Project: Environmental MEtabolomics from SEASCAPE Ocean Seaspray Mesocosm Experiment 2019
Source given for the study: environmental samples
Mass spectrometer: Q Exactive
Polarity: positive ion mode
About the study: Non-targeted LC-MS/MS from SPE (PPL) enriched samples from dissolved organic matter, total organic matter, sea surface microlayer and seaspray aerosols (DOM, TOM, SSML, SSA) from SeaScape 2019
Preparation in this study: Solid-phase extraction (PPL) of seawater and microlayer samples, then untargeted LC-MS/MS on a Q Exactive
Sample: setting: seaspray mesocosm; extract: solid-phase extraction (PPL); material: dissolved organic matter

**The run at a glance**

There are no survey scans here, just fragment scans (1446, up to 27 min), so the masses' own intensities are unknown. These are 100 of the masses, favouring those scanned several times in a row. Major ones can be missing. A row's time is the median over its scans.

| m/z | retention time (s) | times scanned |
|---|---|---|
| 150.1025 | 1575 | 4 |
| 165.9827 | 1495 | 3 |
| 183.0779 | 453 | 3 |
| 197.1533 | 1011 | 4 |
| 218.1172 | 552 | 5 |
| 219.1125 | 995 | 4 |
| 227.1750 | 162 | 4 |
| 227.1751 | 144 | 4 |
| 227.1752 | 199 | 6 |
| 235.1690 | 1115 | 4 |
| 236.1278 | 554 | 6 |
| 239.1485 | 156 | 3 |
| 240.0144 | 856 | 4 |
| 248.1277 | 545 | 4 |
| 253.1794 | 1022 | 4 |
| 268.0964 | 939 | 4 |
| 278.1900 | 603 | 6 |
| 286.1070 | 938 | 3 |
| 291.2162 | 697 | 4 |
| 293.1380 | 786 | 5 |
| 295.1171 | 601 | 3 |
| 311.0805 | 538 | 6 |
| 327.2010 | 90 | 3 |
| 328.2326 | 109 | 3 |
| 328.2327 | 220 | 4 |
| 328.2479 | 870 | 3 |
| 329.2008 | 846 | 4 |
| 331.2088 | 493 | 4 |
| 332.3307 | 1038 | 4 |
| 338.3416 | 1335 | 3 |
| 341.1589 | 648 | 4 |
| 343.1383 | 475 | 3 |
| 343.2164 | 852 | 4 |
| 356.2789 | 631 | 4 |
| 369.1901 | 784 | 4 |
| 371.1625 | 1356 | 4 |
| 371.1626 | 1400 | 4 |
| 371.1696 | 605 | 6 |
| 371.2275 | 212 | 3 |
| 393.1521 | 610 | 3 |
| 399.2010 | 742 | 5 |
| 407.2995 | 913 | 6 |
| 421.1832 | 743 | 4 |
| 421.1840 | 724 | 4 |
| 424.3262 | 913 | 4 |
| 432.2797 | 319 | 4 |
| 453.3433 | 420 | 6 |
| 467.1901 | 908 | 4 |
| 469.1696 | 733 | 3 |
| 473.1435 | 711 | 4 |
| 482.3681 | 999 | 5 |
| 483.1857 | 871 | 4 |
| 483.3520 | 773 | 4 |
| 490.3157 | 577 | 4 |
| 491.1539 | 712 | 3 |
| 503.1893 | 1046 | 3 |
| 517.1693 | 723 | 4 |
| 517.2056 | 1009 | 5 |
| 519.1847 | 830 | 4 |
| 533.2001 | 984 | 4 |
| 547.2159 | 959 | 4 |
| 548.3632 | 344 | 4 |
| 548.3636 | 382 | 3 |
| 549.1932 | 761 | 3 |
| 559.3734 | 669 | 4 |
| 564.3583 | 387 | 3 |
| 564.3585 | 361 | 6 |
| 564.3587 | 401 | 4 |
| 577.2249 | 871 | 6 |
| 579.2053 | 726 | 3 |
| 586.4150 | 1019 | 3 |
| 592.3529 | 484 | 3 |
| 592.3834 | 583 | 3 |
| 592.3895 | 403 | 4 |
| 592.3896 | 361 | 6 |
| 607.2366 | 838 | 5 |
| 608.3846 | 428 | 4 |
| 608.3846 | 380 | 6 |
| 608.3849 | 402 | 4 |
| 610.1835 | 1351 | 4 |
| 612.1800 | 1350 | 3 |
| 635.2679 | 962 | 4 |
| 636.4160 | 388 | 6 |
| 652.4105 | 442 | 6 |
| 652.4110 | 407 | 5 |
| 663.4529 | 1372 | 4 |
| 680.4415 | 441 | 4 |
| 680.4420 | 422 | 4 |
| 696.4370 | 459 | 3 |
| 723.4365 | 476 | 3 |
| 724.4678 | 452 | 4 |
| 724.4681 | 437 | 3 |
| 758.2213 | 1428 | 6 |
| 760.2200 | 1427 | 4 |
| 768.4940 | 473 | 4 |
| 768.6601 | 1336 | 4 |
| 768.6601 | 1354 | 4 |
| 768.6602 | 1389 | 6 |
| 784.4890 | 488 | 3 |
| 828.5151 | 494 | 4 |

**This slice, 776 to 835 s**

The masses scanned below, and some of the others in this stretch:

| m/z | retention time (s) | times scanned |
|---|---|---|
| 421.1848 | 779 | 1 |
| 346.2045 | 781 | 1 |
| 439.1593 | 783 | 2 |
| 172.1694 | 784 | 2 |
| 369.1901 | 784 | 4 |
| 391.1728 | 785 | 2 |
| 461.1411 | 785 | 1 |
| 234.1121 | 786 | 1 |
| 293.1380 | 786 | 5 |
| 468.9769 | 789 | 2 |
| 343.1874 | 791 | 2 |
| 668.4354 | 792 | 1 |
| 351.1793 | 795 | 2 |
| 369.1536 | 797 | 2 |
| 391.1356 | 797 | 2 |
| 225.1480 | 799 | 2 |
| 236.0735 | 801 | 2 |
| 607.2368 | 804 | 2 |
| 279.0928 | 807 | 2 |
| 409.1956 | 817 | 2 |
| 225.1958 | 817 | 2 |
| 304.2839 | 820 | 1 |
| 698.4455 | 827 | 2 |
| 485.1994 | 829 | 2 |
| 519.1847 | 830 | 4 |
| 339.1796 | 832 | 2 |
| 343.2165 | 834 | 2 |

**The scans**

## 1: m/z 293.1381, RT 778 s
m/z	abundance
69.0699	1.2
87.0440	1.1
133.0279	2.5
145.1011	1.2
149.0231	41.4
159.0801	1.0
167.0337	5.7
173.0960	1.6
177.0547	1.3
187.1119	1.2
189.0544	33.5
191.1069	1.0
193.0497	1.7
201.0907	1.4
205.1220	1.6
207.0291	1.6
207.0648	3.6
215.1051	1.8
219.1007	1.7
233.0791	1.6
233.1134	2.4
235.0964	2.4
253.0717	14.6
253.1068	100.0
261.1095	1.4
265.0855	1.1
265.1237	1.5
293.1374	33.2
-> Ion formula probably C16H21O5+.
Peak formulas, by exact mass:
m/z 149.0231 C8H5O3+
m/z 167.0337 C8H7O4+
m/z 189.0544 C11H9O3+
m/z 253.1068 C13H17O5+ loss of C3H4
m/z 293.1374 C16H21O5+ (precursor)

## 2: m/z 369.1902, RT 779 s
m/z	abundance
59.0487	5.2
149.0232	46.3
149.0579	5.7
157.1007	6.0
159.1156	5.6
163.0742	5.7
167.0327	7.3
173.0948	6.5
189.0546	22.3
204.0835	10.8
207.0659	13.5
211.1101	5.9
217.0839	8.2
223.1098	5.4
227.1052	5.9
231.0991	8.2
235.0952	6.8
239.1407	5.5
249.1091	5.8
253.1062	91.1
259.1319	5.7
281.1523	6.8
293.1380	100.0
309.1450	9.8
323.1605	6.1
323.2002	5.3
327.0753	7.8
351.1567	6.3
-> C19H29O7+; most likely C19H28O7 as [M+H]+. No structure assigned.
Peak formulas, by exact mass:
m/z 59.0487 C3H7O+
m/z 149.0232 C8H5O3+
m/z 157.1007 C12H13+
m/z 159.1156 C12H15+
m/z 163.0742 C10H11O2+
m/z 167.0327 C8H7O4+
m/z 173.0948 C12H13O+
m/z 189.0546 C11H9O3+
m/z 235.0952 C13H15O4+
m/z 253.1062 C13H17O5+
m/z 259.1319 C16H19O3+
m/z 293.1380 C16H21O5+ loss of C3H8O2

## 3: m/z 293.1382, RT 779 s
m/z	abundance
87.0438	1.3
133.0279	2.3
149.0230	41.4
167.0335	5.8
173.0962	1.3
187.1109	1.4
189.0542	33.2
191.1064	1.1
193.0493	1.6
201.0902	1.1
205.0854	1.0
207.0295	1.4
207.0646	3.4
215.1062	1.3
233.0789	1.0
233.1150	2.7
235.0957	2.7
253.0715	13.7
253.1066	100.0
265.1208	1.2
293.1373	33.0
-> Ion formula probably C16H21O5+.
Peak formulas, by exact mass:
m/z 149.0230 C8H5O3+
m/z 167.0335 C8H7O4+
m/z 189.0542 C11H9O3+
m/z 253.1066 C13H17O5+ loss of C3H4
m/z 293.1373 C16H21O5+ (precursor)

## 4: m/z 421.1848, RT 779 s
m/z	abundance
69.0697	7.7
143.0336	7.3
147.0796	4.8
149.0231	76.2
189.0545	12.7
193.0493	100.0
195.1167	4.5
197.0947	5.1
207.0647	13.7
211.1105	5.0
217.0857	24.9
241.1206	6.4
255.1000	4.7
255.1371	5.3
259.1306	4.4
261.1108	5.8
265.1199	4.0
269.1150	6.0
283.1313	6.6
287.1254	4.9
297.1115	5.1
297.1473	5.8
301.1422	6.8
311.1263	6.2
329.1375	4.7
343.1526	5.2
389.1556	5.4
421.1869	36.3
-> Ion formula probably C22H29O8+.
Peak formulas, by exact mass:
m/z 69.0697 C5H9+
m/z 143.0336 C6H7O4+
m/z 147.0796 C10H11O+
m/z 149.0231 C8H5O3+
m/z 189.0545 C11H9O3+
m/z 193.0493 C10H9O4+
m/z 195.1167 C15H15+
m/z 207.0647 C11H11O4+
m/z 211.1105 C15H15O+
m/z 217.0857 C13H13O3+
m/z 255.1000 C16H15O3+
m/z 255.1371 C17H19O2+
m/z 261.1108 C15H17O4+
m/z 297.1473 C19H21O3+
m/z 301.1422 C18H21O4+
m/z 311.1263 C19H19O4+
m/z 329.1375 C19H21O5+ loss of C3H8O3
m/z 343.1526 C20H23O5+ loss of C2H6O3
m/z 421.1869 C22H29O8+ (precursor)
Chance of each structure for C22H28O8 [M+H]+:
COc1c(C)c2c(c(OCCCCC(=O)O)c1CC=C(C)CCC(=O)O)C(=O)OC2 0.20
something else 0.80

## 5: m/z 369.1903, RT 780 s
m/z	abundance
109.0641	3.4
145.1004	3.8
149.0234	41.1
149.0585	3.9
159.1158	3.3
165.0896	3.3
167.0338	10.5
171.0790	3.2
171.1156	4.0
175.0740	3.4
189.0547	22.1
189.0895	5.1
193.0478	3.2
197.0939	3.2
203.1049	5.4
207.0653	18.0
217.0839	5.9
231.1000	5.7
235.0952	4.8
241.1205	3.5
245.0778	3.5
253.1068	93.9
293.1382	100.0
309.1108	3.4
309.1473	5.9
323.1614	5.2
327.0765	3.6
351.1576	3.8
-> C19H29O7+; most likely C19H28O7 as [M+H]+. No structure assigned.
Peak formulas, by exact mass:
m/z 149.0234 C8H5O3+
m/z 167.0338 C8H7O4+
m/z 171.1156 C13H15+
m/z 189.0547 C11H9O3+
m/z 207.0653 C11H11O4+
m/z 235.0952 C13H15O4+
m/z 253.1068 C13H17O5+
m/z 293.1382 C16H21O5+ loss of C3H8O2

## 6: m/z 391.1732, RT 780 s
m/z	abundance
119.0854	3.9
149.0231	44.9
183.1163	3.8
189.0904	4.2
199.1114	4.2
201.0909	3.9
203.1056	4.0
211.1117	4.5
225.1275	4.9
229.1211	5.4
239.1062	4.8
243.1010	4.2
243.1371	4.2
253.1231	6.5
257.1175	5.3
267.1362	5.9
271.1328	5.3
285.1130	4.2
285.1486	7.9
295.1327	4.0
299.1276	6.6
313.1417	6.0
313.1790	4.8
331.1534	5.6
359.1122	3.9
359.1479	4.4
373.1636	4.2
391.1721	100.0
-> Comes out with scan 2, and the two masses fit one molecule, C19H28O7, as [M+H]+ there and [M+Na]+ here. So this ion is probably C19H28NaO7+.
Peak formulas, by exact mass:
m/z 119.0854 C9H11+
m/z 149.0231 C8H5O3+
m/z 183.1163 C14H15+
m/z 189.0904 C12H13O2+
m/z 199.1114 C14H15O+
m/z 201.0909 C13H13O2+
m/z 203.1056 C13H15O2+
m/z 211.1117 C15H15O+
m/z 225.1275 C16H17O+
m/z 229.1211 C15H17O2+
m/z 239.1062 C16H15O2+
m/z 243.1371 C16H19O2+
m/z 257.1175 C16H17O3+
m/z 271.1328 C17H19O3+
m/z 285.1486 C18H21O3+
m/z 295.1327 C19H19O3+
m/z 299.1276 C18H19O4+
m/z 331.1534 C19H23O5+
m/z 391.1721 C19H28NaO7+ (precursor)

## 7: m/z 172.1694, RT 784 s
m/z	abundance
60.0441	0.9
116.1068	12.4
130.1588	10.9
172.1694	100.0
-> Likely N,N-Dibutylacetamide, CCCCN(CCCC)C(C)=O (C10H21NO, [M+H]+).
Peak formulas, by exact mass:
m/z 60.0441 C2H6NO+
m/z 116.1068 C6H14NO+ (piece *N(CCCC)C(C)=O)
m/z 130.1588 C8H20N+ loss of C2H2O
m/z 172.1694 C10H22NO+ (precursor)
Chance of each structure for C10H21NO [M+H]+:
N,N-Dibutylacetamide, CCCCN(CCCC)C(C)=O 0.71
something else 0.29

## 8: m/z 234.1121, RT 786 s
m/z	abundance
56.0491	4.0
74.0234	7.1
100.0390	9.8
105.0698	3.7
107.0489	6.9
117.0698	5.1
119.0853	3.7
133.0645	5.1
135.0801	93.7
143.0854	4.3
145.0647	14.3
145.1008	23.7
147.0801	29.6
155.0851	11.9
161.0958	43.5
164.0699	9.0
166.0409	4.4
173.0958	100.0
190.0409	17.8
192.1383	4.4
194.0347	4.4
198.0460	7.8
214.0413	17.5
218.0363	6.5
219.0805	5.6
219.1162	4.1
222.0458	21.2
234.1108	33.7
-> Composition C13H16NO3+; not identified further. Class: Phenol ethers.
Peak formulas, by exact mass:
m/z 56.0491 C3H6N+
m/z 74.0234 C2H4NO2+
m/z 100.0390 C4H6NO2+
m/z 107.0489 C7H7O+
m/z 117.0698 C9H9+
m/z 133.0645 C9H9O+
m/z 135.0801 C9H11O+ loss of C4H5NO2
m/z 143.0854 C11H11+ loss of C2H5NO3
m/z 145.0647 C10H9O+ loss of C3H7NO2
m/z 145.1008 C11H13+ loss of C2H3NO3
m/z 147.0801 C10H11O+ loss of C3H5NO2
m/z 155.0851 C12H11+ loss of CH5NO3
m/z 161.0958 C11H13O+ loss of C2H3NO2
m/z 164.0699 C9H10NO2+ loss of C4H6O
m/z 173.0958 C12H13O+ loss of CH3NO2
m/z 234.1108 C13H16NO3+ (precursor)

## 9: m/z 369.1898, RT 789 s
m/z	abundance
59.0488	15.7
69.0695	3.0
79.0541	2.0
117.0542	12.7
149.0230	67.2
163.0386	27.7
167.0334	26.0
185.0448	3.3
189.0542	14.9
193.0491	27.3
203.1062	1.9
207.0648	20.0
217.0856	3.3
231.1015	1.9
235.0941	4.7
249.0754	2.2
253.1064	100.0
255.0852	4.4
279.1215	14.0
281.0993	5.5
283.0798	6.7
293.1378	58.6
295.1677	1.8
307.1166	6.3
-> C19H29O7+; most likely C19H28O7 as [M+H]+. No structure assigned.
Peak formulas, by exact mass:
m/z 59.0488 C3H7O+
m/z 117.0542 C5H9O3+
m/z 149.0230 C8H5O3+
m/z 163.0386 C9H7O3+
m/z 167.0334 C8H7O4+
m/z 189.0542 C11H9O3+
m/z 193.0491 C10H9O4+
m/z 207.0648 C11H11O4+
m/z 253.1064 C13H17O5+
m/z 255.0852 C12H15O6+
m/z 279.1215 C15H19O5+ loss of C4H10O2
m/z 283.0798 C13H15O7+ loss of C6H14
m/z 293.1378 C16H21O5+ loss of C3H8O2
m/z 307.1166 C16H19O6+

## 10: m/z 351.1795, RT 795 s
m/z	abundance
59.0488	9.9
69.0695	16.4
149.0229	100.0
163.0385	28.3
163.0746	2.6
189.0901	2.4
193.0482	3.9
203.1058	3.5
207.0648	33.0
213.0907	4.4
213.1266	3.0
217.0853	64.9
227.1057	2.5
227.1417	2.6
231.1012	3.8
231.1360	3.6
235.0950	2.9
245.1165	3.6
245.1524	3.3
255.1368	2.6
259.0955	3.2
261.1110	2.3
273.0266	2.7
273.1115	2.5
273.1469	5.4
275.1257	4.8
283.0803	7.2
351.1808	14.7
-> Ion formula probably C19H27O6+.
Peak formulas, by exact mass:
m/z 59.0488 C3H7O+
m/z 69.0695 C5H9+
m/z 149.0229 C8H5O3+
m/z 163.0385 C9H7O3+
m/z 207.0648 C11H11O4+
m/z 217.0853 C13H13O3+
m/z 273.1469 C17H21O3+ loss of C2H6O3
m/z 351.1808 C19H27O6+ (precursor)

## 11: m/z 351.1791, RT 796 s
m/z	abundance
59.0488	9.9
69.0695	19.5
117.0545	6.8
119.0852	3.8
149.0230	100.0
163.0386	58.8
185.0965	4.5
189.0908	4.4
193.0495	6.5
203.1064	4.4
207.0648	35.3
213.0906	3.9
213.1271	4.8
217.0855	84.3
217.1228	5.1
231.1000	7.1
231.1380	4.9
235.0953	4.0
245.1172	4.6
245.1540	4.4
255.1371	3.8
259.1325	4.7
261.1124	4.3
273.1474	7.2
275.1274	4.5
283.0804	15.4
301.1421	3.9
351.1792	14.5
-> Ion formula probably C19H27O6+.
Peak formulas, by exact mass:
m/z 59.0488 C3H7O+
m/z 69.0695 C5H9+
m/z 117.0545 C5H9O3+
m/z 149.0230 C8H5O3+
m/z 163.0386 C9H7O3+
m/z 185.0965 C13H13O+
m/z 189.0908 C12H13O2+
m/z 193.0495 C10H9O4+
m/z 203.1064 C13H15O2+
m/z 207.0648 C11H11O4+
m/z 213.1271 C15H17O+
m/z 217.0855 C13H13O3+
m/z 217.1228 C14H17O2+
m/z 231.1380 C15H19O2+
m/z 245.1172 C15H17O3+
m/z 245.1540 C16H21O2+
m/z 259.1325 C16H19O3+ loss of C3H8O3
m/z 261.1124 C15H17O4+ loss of C4H10O2
m/z 273.1474 C17H21O3+ loss of C2H6O3
m/z 275.1274 C16H19O4+ loss of C3H8O2
m/z 351.1792 C19H27O6+ (precursor)

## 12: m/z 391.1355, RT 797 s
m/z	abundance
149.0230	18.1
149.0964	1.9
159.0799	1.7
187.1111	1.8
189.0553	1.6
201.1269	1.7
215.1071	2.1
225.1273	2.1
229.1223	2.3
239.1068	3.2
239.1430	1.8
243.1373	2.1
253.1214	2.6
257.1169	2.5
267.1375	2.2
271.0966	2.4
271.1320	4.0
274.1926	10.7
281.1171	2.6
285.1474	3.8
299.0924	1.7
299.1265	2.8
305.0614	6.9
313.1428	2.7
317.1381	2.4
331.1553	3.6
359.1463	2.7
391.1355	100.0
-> Ion formula probably C18H24NaO8+.
Peak formulas, by exact mass:
m/z 149.0230 C8H5O3+
m/z 149.0964 C10H13O+
m/z 159.0799 C11H11O+
m/z 187.1111 C13H15O+
m/z 201.1269 C14H17O+
m/z 215.1071 C14H15O2+
m/z 225.1273 C16H17O+
m/z 229.1223 C15H17O2+
m/z 239.1068 C16H15O2+
m/z 239.1430 C17H19O+
m/z 243.1373 C16H19O2+
m/z 253.1214 C17H17O2+
m/z 257.1169 C16H17O3+
m/z 271.0966 C16H15O4+
m/z 271.1320 C17H19O3+
m/z 299.1265 C18H19O4+
m/z 317.1381 C18H21O5+
m/z 391.1355 C18H24NaO8+ (precursor)

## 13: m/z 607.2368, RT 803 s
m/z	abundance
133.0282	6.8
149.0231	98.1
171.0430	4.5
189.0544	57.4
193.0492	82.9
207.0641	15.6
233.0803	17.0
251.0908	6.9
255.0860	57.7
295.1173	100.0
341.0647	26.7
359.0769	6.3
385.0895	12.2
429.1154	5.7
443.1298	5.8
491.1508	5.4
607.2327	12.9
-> Ion formula probably C28H40NaO13+. This scan alone may not settle the call.
Peak formulas, by exact mass:
m/z 133.0282 C8H5O2+
m/z 149.0231 C8H5O3+
m/z 171.0430 C11H7O2+
m/z 189.0544 C11H9O3+
m/z 193.0492 C10H9O4+
m/z 207.0641 C11H11O4+
m/z 233.0803 C13H13O4+
m/z 251.0908 C13H15O5+
m/z 255.0860 C12H15O6+
m/z 295.1173 C15H19O6+
m/z 385.0895 C18H18NaO8+
m/z 429.1154 C20H22NaO9+
m/z 443.1298 C21H24NaO9+
m/z 491.1508 C22H28NaO11+
m/z 607.2327 C28H40NaO13+ (precursor)

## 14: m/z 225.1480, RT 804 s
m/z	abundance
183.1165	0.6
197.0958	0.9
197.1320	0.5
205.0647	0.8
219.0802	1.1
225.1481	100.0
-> Ion formula probably C13H21O3+. This scan alone may not settle the call.

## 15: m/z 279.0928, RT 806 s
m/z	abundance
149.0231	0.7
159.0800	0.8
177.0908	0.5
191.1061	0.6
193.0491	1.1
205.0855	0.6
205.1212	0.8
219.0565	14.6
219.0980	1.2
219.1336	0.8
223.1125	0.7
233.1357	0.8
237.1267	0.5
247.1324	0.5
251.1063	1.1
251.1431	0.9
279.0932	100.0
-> Composition C18H16OP+; not identified further.

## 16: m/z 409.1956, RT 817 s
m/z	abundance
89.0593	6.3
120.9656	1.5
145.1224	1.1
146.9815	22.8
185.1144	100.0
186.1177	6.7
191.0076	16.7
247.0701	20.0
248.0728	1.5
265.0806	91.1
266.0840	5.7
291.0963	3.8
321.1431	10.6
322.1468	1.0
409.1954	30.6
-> Tentatively bis[2-(2-butoxyethoxy)ethyl] hydrogen phosphate, CCCCOCCOCCOP(=O)(O)OCCOCCOCCCC (C16H35O8P, [M+Na]+). Class: Organic phosphoric acids and derivatives.
Peak formulas, by exact mass:
m/z 89.0593 C4H9O2+
m/z 146.9815 C2H5NaO4P+
m/z 185.1144 C8H18NaO3+
m/z 191.0076 C4H9NaO5P+
m/z 247.0701 C8H17NaO5P+
m/z 265.0806 C8H19NaO6P+
m/z 321.1431 C12H27NaO6P+ loss of C4H8O2
m/z 409.1954 C16H35NaO8P+ (precursor)
Chance of each structure for C16H35O8P [M+Na]+:
bis[2-(2-butoxyethoxy)ethyl] hydrogen phosphate, CCCCOCCOCCOP(=O)(O)OCCOCCOCCCC 0.69
something else 0.31

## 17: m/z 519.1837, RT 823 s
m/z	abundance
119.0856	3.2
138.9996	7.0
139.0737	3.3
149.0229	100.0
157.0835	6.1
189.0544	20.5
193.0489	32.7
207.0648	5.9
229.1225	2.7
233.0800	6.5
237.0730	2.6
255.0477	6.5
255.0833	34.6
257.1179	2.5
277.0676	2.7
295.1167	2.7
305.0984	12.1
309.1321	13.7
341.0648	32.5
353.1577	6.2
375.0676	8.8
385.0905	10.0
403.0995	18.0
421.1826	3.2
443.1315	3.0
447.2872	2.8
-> Ion formula probably C26H31O11+.
Peak formulas, by exact mass:
m/z 149.0229 C8H5O3+
m/z 189.0544 C11H9O3+
m/z 193.0489 C10H9O4+
m/z 207.0648 C11H11O4+
m/z 233.0800 C13H13O4+
m/z 309.1321 C16H21O6+
m/z 341.0648 C18H13O7+
m/z 353.1577 C18H25O7+
m/z 385.0905 C20H17O8+

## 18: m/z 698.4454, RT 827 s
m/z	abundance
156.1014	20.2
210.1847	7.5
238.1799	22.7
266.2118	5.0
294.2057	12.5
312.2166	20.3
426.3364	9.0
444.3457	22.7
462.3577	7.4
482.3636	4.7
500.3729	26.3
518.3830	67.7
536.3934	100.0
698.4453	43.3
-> Mass differences fit C6H10O5 to 536.3934, C6H12O6 to 518.3830. Ranked ion formulas (unconfirmed): C37H64NO11+, score 0.76. Under C37H64NO11+: fragments: 536.3934 C31H54NO6+, 518.3830 C31H52NO5+, 500.3729 C31H50NO4+, 462.3577 C28H48NO4+, 444.3457 C28H46NO3+, 426.3364 C28H44NO2+, 312.2166 C17H30NO4+, 294.2057 C17H28NO3+, 266.2118 C16H28NO2+, 238.1799 C14H24NO2+, 210.1847 C13H24NO+, 156.1014 C8H14NO2+.

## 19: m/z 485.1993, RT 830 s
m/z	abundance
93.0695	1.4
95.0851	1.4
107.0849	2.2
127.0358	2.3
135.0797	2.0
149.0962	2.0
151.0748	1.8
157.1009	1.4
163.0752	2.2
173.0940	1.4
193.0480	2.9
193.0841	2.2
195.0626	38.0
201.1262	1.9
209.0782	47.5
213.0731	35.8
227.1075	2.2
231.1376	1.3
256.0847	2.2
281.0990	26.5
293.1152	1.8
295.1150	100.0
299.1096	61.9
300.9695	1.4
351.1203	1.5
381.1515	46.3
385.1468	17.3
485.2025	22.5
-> C21H34NaO11+; most likely C21H34O11 as [M+Na]+. No structure assigned. Class: Carboxylic acids and derivatives.
Peak formulas, by exact mass:
m/z 195.0626 C8H12NaO4+
m/z 209.0782 C9H14NaO4+
m/z 213.0731 C8H14NaO5+
m/z 281.0990 C12H18NaO6+
m/z 295.1150 C13H20NaO6+
m/z 299.1096 C12H20NaO7+
m/z 381.1515 C17H26NaO8+
m/z 385.1468 C16H26NaO9+
m/z 485.2025 C21H34NaO11+ (precursor)
Chance of each structure for C21H34O11 [M+Na]+:
COC(=O)CC(C)OC(=O)CC(C)OC(=O)CC(C)OC(=O)CC(C)OC(=O)CC(C)O (in silico) 0.23
something else 0.77

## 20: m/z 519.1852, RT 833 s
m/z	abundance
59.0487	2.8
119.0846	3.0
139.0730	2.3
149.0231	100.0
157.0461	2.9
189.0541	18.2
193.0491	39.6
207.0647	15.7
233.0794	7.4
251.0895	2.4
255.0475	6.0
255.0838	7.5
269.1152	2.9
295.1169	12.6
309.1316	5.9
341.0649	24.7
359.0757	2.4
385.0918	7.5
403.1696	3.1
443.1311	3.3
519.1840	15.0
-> Ion formula probably C26H31O11+.
Peak formulas, by exact mass:
m/z 149.0231 C8H5O3+
m/z 189.0541 C11H9O3+
m/z 193.0491 C10H9O4+
m/z 207.0647 C11H11O4+
m/z 233.0794 C13H13O4+
m/z 295.1169 C15H19O6+
m/z 309.1316 C16H21O6+
m/z 341.0649 C18H13O7+
m/z 385.0918 C20H17O8+
m/z 519.1840 C26H31O11+ (precursor)

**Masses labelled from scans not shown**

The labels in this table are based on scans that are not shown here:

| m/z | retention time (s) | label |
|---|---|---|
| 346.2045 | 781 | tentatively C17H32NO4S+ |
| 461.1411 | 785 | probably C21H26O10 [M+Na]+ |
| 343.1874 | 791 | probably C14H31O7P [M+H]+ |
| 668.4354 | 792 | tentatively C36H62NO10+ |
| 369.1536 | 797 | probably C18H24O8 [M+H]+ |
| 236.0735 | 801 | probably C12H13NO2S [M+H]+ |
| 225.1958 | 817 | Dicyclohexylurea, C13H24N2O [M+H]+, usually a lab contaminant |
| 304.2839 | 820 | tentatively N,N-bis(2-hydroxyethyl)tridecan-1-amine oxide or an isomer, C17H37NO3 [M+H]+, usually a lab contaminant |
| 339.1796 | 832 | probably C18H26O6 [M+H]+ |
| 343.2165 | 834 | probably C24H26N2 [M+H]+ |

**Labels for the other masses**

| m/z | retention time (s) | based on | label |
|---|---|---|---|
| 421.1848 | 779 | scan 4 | tentatively C22H29O8+ |
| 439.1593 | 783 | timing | probably [M+H]+ of the molecule that gives 461.1411 (C21H26O10) |
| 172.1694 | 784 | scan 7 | likely N,N-Dibutylacetamide, C10H21NO [M+H]+, usually a lab contaminant |
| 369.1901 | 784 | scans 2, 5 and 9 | probably C19H28O7 [M+H]+ |
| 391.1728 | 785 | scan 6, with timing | probably [M+Na]+ of the molecule that gives 369.1901 (C19H28O7) |
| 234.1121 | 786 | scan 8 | C13H16NO3+ |
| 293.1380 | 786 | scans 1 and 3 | tentatively C16H21O5+ |
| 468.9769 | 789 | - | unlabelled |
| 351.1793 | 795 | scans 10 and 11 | tentatively C19H27O6+ |
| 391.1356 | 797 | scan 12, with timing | probably [M+Na]+ of the molecule that gives 369.1536 (C18H24O8) |
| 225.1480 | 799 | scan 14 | tentatively C13H21O3+ |
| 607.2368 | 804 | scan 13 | tentatively C28H40NaO13+ |
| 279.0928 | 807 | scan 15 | probably C18H16OP+ |
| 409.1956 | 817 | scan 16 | tentatively bis[2-(2-butoxyethoxy)ethyl] hydrogen phosphate, C16H35O8P [M+Na]+, usually a lab contaminant |
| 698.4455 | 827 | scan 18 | unlabelled |
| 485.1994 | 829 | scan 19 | probably C21H34O11 [M+Na]+ |
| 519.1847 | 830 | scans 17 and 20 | tentatively C26H31O11+ |

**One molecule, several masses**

- At 784 s, 2 masses probably come from one molecule, C19H28O7: 369.1901 [M+H]+ and 391.1728 [M+Na]+.
- At 785 s, 2 masses probably come from one molecule, C21H26O10: 461.1411 [M+Na]+ and 439.1593 [M+H]+.
- At 797 s, 2 masses probably come from one molecule, C18H24O8: 369.1536 [M+H]+ and 391.1356 [M+Na]+.